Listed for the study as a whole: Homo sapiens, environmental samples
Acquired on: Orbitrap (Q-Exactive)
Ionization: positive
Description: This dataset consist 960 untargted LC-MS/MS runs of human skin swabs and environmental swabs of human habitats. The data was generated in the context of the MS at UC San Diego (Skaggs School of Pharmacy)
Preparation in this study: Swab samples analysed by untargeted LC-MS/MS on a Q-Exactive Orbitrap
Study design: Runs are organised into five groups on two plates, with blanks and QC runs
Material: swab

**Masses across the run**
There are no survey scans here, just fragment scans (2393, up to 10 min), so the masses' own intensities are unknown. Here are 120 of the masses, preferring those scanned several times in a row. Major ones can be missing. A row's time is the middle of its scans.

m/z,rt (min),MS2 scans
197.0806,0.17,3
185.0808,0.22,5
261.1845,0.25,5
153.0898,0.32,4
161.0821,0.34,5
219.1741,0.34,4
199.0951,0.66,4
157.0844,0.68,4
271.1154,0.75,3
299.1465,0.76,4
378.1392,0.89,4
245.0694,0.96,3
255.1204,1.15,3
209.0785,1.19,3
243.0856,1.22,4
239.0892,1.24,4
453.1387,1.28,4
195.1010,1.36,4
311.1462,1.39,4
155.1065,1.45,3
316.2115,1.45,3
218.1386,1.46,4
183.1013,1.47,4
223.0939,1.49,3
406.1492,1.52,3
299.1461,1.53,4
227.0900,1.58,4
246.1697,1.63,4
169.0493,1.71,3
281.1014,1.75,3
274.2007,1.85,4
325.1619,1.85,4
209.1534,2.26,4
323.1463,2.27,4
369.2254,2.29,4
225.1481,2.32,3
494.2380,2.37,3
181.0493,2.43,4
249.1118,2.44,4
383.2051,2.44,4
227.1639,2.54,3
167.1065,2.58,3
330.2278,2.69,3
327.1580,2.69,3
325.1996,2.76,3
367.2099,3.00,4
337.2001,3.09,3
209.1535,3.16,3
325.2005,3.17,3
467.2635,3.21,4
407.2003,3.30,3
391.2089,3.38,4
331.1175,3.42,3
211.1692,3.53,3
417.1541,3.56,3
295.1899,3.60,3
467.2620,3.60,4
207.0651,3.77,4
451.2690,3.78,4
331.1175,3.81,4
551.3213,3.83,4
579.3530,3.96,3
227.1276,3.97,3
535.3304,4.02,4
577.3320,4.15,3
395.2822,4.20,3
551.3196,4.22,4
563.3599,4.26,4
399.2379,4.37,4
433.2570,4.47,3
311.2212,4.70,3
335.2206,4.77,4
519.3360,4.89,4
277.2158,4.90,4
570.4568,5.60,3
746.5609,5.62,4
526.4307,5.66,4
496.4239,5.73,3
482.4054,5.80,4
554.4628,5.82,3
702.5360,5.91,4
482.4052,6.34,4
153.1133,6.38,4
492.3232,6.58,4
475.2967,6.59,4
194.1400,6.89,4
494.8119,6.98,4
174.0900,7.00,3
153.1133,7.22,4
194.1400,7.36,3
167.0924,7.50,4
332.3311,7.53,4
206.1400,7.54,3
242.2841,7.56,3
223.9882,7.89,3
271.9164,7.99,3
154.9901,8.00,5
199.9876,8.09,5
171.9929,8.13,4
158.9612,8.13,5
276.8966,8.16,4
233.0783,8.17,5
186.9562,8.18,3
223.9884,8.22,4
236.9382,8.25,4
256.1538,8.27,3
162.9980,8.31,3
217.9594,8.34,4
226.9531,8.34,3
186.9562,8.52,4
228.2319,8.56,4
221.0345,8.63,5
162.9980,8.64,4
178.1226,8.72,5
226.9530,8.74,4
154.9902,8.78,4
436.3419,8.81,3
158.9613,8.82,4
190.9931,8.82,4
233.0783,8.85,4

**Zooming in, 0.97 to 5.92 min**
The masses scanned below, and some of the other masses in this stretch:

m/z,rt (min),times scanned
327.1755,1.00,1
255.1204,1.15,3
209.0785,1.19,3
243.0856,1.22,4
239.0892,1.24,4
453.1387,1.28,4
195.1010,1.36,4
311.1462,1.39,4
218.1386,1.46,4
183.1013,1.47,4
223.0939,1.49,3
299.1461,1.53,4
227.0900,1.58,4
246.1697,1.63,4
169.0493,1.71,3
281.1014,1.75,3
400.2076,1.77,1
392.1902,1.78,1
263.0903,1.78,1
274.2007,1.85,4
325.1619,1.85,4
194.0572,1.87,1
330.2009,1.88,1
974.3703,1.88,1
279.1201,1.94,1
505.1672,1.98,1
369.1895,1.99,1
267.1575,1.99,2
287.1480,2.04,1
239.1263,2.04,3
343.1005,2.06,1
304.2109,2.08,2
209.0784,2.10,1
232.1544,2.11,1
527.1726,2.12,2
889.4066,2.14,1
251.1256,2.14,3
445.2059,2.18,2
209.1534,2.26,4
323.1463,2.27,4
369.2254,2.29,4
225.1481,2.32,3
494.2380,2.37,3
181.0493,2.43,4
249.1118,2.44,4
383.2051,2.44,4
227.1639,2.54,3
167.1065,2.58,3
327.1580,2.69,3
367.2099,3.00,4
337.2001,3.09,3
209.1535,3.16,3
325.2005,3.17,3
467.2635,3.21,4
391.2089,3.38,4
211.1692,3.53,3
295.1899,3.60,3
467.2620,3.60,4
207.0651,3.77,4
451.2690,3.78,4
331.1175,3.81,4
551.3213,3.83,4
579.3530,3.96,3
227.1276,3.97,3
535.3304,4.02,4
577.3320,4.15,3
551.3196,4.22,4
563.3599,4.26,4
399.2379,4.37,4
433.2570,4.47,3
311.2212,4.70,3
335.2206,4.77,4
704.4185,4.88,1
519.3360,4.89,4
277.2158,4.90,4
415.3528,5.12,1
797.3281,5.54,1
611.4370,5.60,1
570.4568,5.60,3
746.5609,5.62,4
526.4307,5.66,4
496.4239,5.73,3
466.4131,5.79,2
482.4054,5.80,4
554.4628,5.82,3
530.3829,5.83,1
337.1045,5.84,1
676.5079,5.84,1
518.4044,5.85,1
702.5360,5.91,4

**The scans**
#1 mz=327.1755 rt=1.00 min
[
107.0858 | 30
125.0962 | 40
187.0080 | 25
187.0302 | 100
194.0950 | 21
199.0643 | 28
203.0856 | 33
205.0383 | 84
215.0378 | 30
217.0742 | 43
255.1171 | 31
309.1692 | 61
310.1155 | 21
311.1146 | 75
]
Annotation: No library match. Formula: undetermined. Small ions: 107.0858 C8H11+.

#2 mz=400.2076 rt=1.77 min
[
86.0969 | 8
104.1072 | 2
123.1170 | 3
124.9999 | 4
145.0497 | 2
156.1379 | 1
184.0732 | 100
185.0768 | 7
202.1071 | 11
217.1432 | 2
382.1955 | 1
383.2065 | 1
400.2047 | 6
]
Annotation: Tentatively the lipid LPC 8:0;O (C16H34NO8P, [M+H]+).
Peaks: 86.0969: C5H12N+; 184.0732: C5H15NO4P+; 202.1071: C9H16NO4+

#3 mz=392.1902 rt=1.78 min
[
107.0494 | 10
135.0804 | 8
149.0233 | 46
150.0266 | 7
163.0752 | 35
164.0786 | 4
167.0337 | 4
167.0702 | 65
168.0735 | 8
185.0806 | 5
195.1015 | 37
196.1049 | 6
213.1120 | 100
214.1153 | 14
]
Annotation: Tentatively Dihydrosyringin, COc1cc(CCCO)cc(OC)c1OC1OC(CO)C(O)C(O)C1O or a related isomer (C17H26O9, [M+NH4]+). Likely class: Organooxygen compounds.
Peaks: 107.0494: C7H7O+; 149.0233: C8H5O3+; 163.0752: C10H11O2+; 167.0337: C8H7O4+; 167.0702: C9H11O3+; 185.0806: C9H13O4+; 195.1015: C11H15O3+; 213.1120: C11H17O4+

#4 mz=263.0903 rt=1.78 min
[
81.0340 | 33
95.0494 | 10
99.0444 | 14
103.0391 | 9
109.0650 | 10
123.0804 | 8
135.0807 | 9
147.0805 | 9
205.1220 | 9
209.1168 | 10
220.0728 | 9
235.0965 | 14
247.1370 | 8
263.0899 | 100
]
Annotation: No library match. Formula: undetermined. Neutral losses: CO to 235.0965. Small ions: 109.0650 C7H9O+, 103.0391 C4H7O3+, 99.0444 C5H7O2+, 95.0494 C6H7O+, 81.0340 C5H5O+.

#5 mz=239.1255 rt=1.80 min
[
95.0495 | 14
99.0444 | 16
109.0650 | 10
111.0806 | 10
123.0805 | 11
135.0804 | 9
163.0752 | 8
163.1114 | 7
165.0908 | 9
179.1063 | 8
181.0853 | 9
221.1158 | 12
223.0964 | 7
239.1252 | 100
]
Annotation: Tentative composition C11H20NaO4+. This scan alone may not settle the call.
Peaks: 95.0495: C6H7O+; 99.0444: C5H7O2+; 109.0650: C7H9O+; 111.0806: C7H11O+; 163.1114: C11H15O+; 165.0908: C10H13O2+; 179.1063: C11H15O2+; 221.1158: C11H18NaO3+; 239.1252: C11H20NaO4+ (precursor)

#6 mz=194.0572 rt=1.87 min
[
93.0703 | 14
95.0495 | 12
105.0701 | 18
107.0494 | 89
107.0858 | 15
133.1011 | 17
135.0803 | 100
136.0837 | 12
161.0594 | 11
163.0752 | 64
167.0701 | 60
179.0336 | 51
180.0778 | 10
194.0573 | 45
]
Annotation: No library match. Formula: undetermined. Small ions: 95.0495 C6H7O+.

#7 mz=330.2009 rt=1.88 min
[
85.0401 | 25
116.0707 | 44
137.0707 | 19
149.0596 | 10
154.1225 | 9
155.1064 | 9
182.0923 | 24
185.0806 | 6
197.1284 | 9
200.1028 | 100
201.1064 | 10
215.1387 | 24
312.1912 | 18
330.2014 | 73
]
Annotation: Tentative composition C15H28N3O5+. This scan alone may not settle the call.
Peaks: 85.0401: C3H5N2O+; 116.0707: C5H10NO2+; 137.0707: C7H9N2O+; 149.0596: C9H9O2+; 154.1225: C9H16NO+; 155.1064: C9H15O2+; 182.0923: C8H12N3O2+; 185.0806: C9H13O4+; 197.1284: C10H17N2O2+; 200.1028: C8H14N3O3+; 215.1387: C10H19N2O3+; 312.1912: C15H26N3O4+; 330.2014: C15H28N3O5+ (precursor)

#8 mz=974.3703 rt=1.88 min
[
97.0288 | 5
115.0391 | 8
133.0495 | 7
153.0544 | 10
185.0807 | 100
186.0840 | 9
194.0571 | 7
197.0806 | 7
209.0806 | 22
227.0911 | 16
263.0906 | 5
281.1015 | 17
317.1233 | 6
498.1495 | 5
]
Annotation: Tentative composition C40H64NO26+.
Peaks: 97.0288: C5H5O2+; 115.0391: C5H7O3+; 133.0495: C5H9O4+; 153.0544: C8H9O3+; 185.0807: C9H13O4+; 197.0806: C10H13O4+; 209.0806: C11H13O4+; 227.0911: C11H15O5+; 263.0906: C14H15O5+; 281.1015: C14H17O6+; 317.1233: C14H21O8+; 498.1495: C36H20NO2+

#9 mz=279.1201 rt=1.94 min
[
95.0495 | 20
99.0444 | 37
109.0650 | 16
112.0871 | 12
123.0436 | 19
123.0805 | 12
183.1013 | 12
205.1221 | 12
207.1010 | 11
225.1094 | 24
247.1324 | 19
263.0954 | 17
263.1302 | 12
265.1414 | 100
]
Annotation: Ion formula C13H20NaO5+; adduct and structure open. Another ion of the same compound would help confirm this.
Peaks: 95.0495: C6H7O+; 99.0444: C5H7O2+; 109.0650: C7H9O+; 123.0436: C7H7O2+; 183.1013: C10H15O3+; 205.1221: C13H17O2+; 207.1010: C12H15O3+; 225.1094: C10H18NaO4+

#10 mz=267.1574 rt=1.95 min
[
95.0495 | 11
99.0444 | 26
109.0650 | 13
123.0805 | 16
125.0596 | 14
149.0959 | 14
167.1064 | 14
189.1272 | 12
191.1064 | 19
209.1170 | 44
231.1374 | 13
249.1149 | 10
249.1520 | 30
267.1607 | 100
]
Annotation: Likely formula C15H22O4 ([M+H]+, ion C15H23O4+).
Peaks: 95.0495: C6H7O+; 99.0444: C5H7O2+; 109.0650: C7H9O+; 125.0596: C7H9O2+; 167.1064: C10H15O2+; 189.1272: C13H17O+; 191.1064: C12H15O2+; 209.1170: C12H17O3+; 231.1374: C15H19O2+; 267.1607: C15H23O4+ (precursor)

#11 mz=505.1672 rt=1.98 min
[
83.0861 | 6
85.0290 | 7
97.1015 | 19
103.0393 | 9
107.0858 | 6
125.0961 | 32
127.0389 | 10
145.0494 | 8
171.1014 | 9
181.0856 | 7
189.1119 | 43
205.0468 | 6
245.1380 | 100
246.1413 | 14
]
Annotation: Tentatively Hovetrichoside A, COc1cc(C(CO)C(OC2OC(CO)C(O)C(O)C2O)c2ccc(O)c(OC)c2)ccc1O or a related isomer (C23H30O11, [M+Na]+). Likely class: Stilbenes. This scan alone may not settle the call.
Peaks: 83.0861: C6H11+; 85.0290: C4H5O2+; 97.1015: C7H13+; 103.0393: C4H7O3+; 107.0858: C8H11+; 127.0389: C6H7O3+; 145.0494: C6H9O4+; 171.1014: C9H15O3+; 181.0856: C10H13O3+; 189.1119: C9H17O4+; 205.0468: C9H10NaO4+; 245.1380: C12H21O5+

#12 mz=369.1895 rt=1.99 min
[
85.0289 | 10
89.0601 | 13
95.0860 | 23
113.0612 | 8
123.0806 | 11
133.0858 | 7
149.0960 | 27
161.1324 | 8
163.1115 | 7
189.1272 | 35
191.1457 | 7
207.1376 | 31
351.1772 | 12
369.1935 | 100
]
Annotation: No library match. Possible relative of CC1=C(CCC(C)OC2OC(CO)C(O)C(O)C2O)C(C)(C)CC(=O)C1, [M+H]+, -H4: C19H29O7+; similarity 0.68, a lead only. Formula candidates: C19H29O7+, score 0.85. Under C19H29O7+: fragment formulas: 207.1376 C13H19O2+, 189.1272 C13H17O+, 163.1115 C11H15O+, 161.1324 C12H17+, 95.0860 C7H11+, 89.0601 C4H9O2+, 85.0289 C4H5O2+. Neutral losses: C6H10O5 to 207.1376, C6H12O6 to 189.1272.

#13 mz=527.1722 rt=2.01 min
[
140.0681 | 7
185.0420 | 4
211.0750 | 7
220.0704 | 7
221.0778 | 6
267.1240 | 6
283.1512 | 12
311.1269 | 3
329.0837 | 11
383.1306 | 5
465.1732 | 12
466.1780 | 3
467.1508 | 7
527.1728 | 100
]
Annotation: Likely formula C22H32O13 ([M+Na]+, ion C22H32NaO13+).
Structure candidates for C22H32O13 [M+Na]+, most likely first: COc1cc(CC(O)CO)ccc1OC1OC(COC(=O)CC(C)(O)CC(=O)O)C(O)C(O)C1O (in silico) 0.10; not listed 0.90
Peaks: 185.0420: C6H10NaO5+; 211.0750: C14H11O2+; 220.0704: C10H13NaO4+•; 221.0778: C10H14NaO4+; 267.1240: C14H19O5+; 283.1512: C13H24NaO5+; 329.0837: C12H18NaO9+; 383.1306: C16H24NaO9+; 465.1732: C21H30NaO10+; 467.1508: C20H28NaO11+; 527.1728: C22H32NaO13+ (precursor)

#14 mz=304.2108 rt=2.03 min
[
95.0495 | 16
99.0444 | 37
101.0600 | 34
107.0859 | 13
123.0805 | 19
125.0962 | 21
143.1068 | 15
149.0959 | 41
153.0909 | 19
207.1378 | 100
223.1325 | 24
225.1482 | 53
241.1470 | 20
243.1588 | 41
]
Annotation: Likely formula C15H26O5 ([M+NH4]+, ion C15H30NO5+). This scan alone may not settle the call.
Peaks: 95.0495: C6H7O+; 99.0444: C5H7O2+; 101.0600: C5H9O2+; 107.0859: C8H11+; 143.1068: C8H15O2+; 207.1378: C13H19O2+; 223.1325: C13H19O3+; 225.1482: C13H21O3+; 243.1588: C13H23O4+

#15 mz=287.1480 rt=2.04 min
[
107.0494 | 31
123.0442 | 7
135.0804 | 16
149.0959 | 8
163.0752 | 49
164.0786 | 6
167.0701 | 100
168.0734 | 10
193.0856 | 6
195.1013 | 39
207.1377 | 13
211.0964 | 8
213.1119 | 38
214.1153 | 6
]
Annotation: Likely formula C14H22O6 ([M+H]+, ion C14H23O6+).
Structure candidates for C14H22O6 [M+H]+, most likely first: COc1cc(CCCO)cc(OC)c1OC(CO)CO 0.14; not listed 0.86
Peaks: 107.0494: C7H7O+; 123.0442: C7H7O2+; 167.0701: C9H11O3+; 193.0856: C11H13O3+; 195.1013: C11H15O3+; 207.1377: C13H19O2+; 211.0964: C11H15O4+; 213.1119: C11H17O4+

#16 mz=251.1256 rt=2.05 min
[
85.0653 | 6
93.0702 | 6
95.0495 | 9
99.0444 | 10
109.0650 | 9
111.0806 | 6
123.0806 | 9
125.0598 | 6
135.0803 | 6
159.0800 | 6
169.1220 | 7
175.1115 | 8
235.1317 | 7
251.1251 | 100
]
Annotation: Tentative composition C12H20NaO4+. This scan alone may not settle the call.
Peaks: 85.0653: C5H9O+; 93.0702: C7H9+; 95.0495: C6H7O+; 99.0444: C5H7O2+; 109.0650: C7H9O+; 111.0806: C7H11O+; 125.0598: C7H9O2+; 159.0800: C11H11O+; 169.1220: C10H17O2+; 175.1115: C12H15O+; 251.1251: C12H20NaO4+ (precursor)

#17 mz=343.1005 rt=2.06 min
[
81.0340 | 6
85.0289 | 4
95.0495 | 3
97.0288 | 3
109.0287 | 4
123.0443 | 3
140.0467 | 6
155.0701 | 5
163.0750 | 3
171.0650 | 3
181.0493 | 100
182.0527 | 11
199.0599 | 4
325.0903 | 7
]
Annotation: Tentatively COc1cc(C(=O)OCC2OC(O)C(O)C(O)C2O)cc(OC)c1O or a related isomer (C15H20O10, [M+H-H2O]+).
Peaks: 81.0340: C5H5O+; 85.0289: C4H5O2+; 155.0701: C8H11O3+; 181.0493: C9H9O4+; 325.0903: C15H17O8+

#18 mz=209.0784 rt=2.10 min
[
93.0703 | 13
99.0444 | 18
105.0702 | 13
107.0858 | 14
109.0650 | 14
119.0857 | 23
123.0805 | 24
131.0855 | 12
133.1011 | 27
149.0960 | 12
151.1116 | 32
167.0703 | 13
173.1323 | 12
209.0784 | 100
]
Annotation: Likely formula C9H14O4 ([M+Na]+, ion C9H14NaO4+). Another ion of the same compound would help confirm this.
Peaks: 93.0703: C7H9+; 99.0444: C5H7O2+; 105.0702: C8H9+; 107.0858: C8H11+; 109.0650: C7H9O+; 167.0703: C9H11O3+; 209.0784: C9H14NaO4+ (precursor)

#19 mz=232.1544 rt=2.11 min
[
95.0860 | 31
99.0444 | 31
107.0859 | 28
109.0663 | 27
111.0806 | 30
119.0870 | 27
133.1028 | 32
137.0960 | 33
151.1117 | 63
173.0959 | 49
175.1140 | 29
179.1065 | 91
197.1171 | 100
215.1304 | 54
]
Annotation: Likely formula C11H18O4 ([M+NH4]+, ion C11H22NO4+).

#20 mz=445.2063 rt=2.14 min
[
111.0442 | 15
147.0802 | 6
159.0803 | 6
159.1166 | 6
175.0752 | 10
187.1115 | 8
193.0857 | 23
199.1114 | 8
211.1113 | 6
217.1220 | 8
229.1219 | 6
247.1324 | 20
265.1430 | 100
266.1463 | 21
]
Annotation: [M+H]+ of C21H32O10; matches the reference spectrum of CC(C=CC1(O)C2(C)COC1(C)CC(OC1OC(CO)C(O)C(O)C1O)C2)=CC(=O)O. Stereochemistry is not determined.
Peaks: 111.0442: C6H7O2+; 147.0802: C10H11O+; 159.0803: C11H11O+; 159.1166: C12H15+; 175.0752: C11H11O2+; 187.1115: C13H15O+; 193.0857: C11H13O3+; 199.1114: C14H15O+; 211.1113: C15H15O+; 217.1220: C14H17O2+; 229.1219: C15H17O2+; 247.1324: C15H19O3+; 265.1430: C15H21O4+

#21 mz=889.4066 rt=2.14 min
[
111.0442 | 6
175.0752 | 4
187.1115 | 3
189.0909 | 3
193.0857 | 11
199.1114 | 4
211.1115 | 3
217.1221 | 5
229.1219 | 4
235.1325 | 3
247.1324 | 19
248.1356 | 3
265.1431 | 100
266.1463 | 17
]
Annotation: Appears at about the same time as scan 20, and together they fit one molecule, C21H32O10, as [M+H]+ there and [2M+H]+ here. Going by this scan only: Tentatively dihydrophaseic acid 4-O-glucoside, CC(C=CC1(O)C2(C)COC1(C)CC(OC1OC(CO)C(O)C(O)C1O)C2)=CC(=O)O or a related isomer (C21H32O10, [2M+H]+). Another ion of the same compound would help confirm this.
Peaks: 111.0442: C6H7O2+; 193.0857: C11H13O3+; 199.1114: C14H15O+; 217.1221: C14H17O2+; 247.1324: C15H19O3+; 265.1431: C15H21O4+

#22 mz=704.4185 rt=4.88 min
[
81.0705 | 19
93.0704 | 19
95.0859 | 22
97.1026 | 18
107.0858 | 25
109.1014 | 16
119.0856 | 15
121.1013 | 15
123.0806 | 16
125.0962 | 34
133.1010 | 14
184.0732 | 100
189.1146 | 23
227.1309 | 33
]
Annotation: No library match. Formula: undetermined. Small ions: 119.0856 C9H11+, 109.1014 C8H13+, 107.0858 C8H11+, 95.0859 C7H11+, 93.0704 C7H9+, 81.0705 C6H9+.

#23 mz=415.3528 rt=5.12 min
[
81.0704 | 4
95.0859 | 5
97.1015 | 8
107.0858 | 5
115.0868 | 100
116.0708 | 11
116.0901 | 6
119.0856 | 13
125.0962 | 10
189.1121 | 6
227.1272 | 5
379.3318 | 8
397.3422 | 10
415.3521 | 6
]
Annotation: Likely formula C23H46N2O4 ([M+H]+, ion C23H47N2O4+). Likely class: Carboxylic acids and derivatives.
Structure candidates for C23H46N2O4 [M+H]+, most likely first: 3-hydroxyoctadecanoyl ornithine, CCCCCCCCCCCCCCCC(O)CC(=O)NC(CCCN)C(=O)O 0.11; not listed 0.89
Peaks: 81.0704: C6H9+; 95.0859: C7H11+; 97.1015: C7H13+; 107.0858: C8H11+; 115.0868: C5H11N2O+; 116.0708: C5H10NO2+; 119.0856: C9H11+; 189.1121: C9H17O4+; 227.1272: C12H19O4+; 379.3318: C23H43N2O2+; 397.3422: C23H45N2O3+; 415.3521: C23H47N2O4+ (precursor)

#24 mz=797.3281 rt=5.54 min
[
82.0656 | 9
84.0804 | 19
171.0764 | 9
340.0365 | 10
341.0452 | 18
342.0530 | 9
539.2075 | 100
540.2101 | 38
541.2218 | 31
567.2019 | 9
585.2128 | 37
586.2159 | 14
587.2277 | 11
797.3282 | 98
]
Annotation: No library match. Formula: undetermined. Small ions: 171.0764 C7H11N2O3+, 84.0804 C5H10N+, 82.0656 C5H8N+. Possible markers: 84.0804 (lysine or pipecolate immonium).

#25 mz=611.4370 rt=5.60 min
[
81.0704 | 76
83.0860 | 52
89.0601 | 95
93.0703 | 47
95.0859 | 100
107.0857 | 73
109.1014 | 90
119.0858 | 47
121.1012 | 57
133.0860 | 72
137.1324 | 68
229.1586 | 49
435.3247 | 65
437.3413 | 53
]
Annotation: Tentative composition C31H63O11+. Another ion of the same compound would help confirm this.
Peaks: 81.0704: C6H9+; 83.0860: C6H11+; 89.0601: C4H9O2+; 93.0703: C7H9+; 95.0859: C7H11+; 107.0857: C8H11+; 109.1014: C8H13+; 119.0858: C9H11+; 137.1324: C10H17+; 229.1586: C16H21O+

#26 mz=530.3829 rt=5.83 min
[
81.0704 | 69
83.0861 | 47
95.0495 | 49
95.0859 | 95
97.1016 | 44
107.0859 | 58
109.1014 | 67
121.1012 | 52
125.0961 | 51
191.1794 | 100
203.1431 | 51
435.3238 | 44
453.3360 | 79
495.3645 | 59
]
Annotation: Tentative composition C32H52NO5+.
Peaks: 81.0704: C6H9+; 83.0861: C6H11+; 95.0495: C6H7O+; 95.0859: C7H11+; 97.1016: C7H13+; 107.0859: C8H11+; 109.1014: C8H13+; 191.1794: C14H23+; 203.1431: C14H19O+; 435.3238: C30H43O2+; 453.3360: C30H45O3+

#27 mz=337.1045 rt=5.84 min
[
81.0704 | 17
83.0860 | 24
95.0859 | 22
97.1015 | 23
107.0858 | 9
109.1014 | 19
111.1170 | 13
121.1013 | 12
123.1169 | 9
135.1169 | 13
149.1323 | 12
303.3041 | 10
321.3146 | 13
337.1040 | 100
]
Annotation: Likely Diethylene glycol dibenzoate, O=C(OCCOCCOC(=O)c1ccccc1)c1ccccc1 (C18H18O5, [M+Na]+). Another ion of the same compound would help confirm this.
Peaks: 81.0704: C6H9+; 83.0860: C6H11+; 95.0859: C7H11+; 97.1015: C7H13+; 107.0858: C8H11+; 109.1014: C8H13+; 135.1169: C10H15+; 337.1040: C18H18NaO5+ (precursor)

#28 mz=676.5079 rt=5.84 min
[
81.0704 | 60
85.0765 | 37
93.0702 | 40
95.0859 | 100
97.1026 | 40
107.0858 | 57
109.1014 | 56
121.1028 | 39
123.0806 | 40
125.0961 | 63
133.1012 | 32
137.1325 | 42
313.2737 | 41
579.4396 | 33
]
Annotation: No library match. Formula: undetermined. Small ions: 137.1325 C10H17+, 109.1014 C8H13+, 107.0858 C8H11+, 95.0859 C7H11+, 93.0702 C7H9+, 85.0765 C4H9N2+, 81.0704 C6H9+.

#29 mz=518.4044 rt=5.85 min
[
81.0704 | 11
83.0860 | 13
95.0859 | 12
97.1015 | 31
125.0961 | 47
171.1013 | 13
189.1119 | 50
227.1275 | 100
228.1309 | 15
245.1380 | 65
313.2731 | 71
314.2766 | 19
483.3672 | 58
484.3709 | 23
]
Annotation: Tentative composition C28H56NO7+.
Peaks: 81.0704: C6H9+; 83.0860: C6H11+; 95.0859: C7H11+; 97.1015: C7H13+; 171.1013: C9H15O3+; 189.1119: C9H17O4+; 227.1275: C12H19O4+; 245.1380: C12H21O5+; 313.2731: C19H37O3+; 483.3672: C28H51O6+

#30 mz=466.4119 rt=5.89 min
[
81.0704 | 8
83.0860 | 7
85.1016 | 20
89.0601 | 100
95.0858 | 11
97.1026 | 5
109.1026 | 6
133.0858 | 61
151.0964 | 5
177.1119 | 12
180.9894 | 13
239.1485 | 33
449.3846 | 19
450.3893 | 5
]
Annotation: Tentatively CCCCCCCCCCCCCCCOCCOCCOCCOCCOCCO or a related isomer (C25H52O6, [M+NH4]+). Likely class: Organooxygen compounds.
Peaks: 81.0704: C6H9+; 83.0860: C6H11+; 85.1016: C6H13+; 95.0858: C7H11+; 151.0964: C6H15O4+; 239.1485: C10H23O6+; 449.3846: C25H53O6+

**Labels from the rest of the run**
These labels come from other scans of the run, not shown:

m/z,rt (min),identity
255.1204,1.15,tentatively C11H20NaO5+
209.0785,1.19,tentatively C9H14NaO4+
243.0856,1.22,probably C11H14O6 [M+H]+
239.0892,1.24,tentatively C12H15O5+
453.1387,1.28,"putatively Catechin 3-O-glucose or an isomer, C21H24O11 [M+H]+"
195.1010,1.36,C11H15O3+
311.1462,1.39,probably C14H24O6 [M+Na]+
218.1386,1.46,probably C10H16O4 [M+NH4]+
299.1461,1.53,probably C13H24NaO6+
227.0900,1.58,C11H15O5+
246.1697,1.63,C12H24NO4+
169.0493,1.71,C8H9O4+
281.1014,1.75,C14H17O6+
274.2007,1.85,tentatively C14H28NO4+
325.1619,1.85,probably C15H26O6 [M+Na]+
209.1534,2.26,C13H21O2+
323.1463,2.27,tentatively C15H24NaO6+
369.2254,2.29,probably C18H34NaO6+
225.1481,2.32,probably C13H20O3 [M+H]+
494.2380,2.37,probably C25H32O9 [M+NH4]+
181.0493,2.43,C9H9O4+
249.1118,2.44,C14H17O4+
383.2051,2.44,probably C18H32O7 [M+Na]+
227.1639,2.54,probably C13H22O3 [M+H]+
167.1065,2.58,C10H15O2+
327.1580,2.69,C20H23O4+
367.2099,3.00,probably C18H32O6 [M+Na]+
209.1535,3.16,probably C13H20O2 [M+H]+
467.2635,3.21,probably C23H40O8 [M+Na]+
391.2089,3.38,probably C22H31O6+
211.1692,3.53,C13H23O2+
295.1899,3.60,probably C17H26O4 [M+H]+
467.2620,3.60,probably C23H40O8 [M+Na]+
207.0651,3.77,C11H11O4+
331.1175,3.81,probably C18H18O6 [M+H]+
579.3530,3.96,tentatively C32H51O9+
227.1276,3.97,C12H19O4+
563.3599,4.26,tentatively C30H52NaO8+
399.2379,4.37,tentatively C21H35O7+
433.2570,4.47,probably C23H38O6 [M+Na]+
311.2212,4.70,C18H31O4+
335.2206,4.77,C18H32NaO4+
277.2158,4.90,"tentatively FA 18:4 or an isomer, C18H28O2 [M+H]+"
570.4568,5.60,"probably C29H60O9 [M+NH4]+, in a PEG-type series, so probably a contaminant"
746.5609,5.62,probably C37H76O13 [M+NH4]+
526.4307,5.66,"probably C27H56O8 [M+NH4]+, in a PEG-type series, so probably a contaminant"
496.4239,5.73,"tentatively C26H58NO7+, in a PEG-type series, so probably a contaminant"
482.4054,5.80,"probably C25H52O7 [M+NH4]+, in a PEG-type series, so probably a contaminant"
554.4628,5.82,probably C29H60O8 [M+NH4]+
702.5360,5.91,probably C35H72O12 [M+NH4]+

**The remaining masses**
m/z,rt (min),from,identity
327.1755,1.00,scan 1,unassigned
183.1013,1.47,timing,probably [M+H-H2O]+ of the molecule that gives 218.1386 (C10H16O4)
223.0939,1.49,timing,probably [M+Na]+ of the molecule that gives 218.1386 (C10H16O4)
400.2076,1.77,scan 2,"tentatively LPC 8:0;O, C16H34NO8P [M+H]+"
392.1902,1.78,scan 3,"tentatively Dihydrosyringin or an isomer, C17H26O9 [M+NH4]+"
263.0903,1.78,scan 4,unassigned
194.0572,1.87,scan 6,unassigned
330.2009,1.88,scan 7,tentatively C15H28N3O5+
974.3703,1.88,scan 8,tentatively C40H64NO26+
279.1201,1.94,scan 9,probably C13H20NaO5+
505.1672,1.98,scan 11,"tentatively Hovetrichoside A or an isomer, C23H30O11 [M+Na]+"
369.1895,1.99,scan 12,unassigned
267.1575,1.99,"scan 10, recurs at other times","probably C15H22O4 [M+H]+ (perhaps background, or a peak's tail)"
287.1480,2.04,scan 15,probably C14H22O6 [M+H]+
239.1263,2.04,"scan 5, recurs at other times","tentatively C11H20NaO4+ (perhaps background, or a peak's tail)"
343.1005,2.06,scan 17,"tentatively COc1cc(C(=O)OCC2OC(O)C(O)C(O)C2O)cc(OC)c1O or an isomer, C15H20O10 [M+H-H2O]+"
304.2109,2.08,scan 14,probably C15H26O5 [M+NH4]+
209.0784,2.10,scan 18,probably C9H14O4 [M+Na]+
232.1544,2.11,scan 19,probably C11H18O4 [M+NH4]+
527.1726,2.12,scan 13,probably C22H32O13 [M+Na]+
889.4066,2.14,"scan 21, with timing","tentatively dihydrophaseic acid 4-O-glucoside or an isomer, C21H32O10 [2M+H]+, though it may just be [2M+H]+ of the molecule that gives 445.2059 (C21H32O10)"
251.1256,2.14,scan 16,tentatively C12H20NaO4+
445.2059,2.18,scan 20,"putatively CC(C=CC1(O)C2(C)COC1(C)CC(OC1OC(CO)C(O)C(O)C1O)C2)=CC(=O)O or an isomer, C21H32O10 [M+H]+"
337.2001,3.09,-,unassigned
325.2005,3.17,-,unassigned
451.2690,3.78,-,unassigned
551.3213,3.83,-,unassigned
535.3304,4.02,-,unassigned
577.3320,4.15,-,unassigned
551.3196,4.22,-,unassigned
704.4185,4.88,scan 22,unassigned
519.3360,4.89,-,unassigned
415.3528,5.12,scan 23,probably C23H46N2O4 [M+H]+
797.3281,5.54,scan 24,unassigned
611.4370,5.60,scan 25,tentatively C31H63O11+
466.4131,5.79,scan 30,"tentatively CCCCCCCCCCCCCCCOCCOCCOCCOCCOCCO or an isomer, C25H52O6 [M+NH4]+, usually a lab contaminant"
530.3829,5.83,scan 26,tentatively C32H52NO5+
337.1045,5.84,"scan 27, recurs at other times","likely Diethylene glycol dibenzoate, C18H18O5 [M+Na]+, usually a lab contaminant (perhaps background, or a peak's tail)"
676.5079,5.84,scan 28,unassigned
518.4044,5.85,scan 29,tentatively C28H56NO7+

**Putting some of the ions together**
- At 1.46 min, 3 masses probably come from one molecule, C10H16O4: 218.1386 [M+NH4]+, 223.0939 [M+Na]+ and 183.1013 [M+H-H2O]+.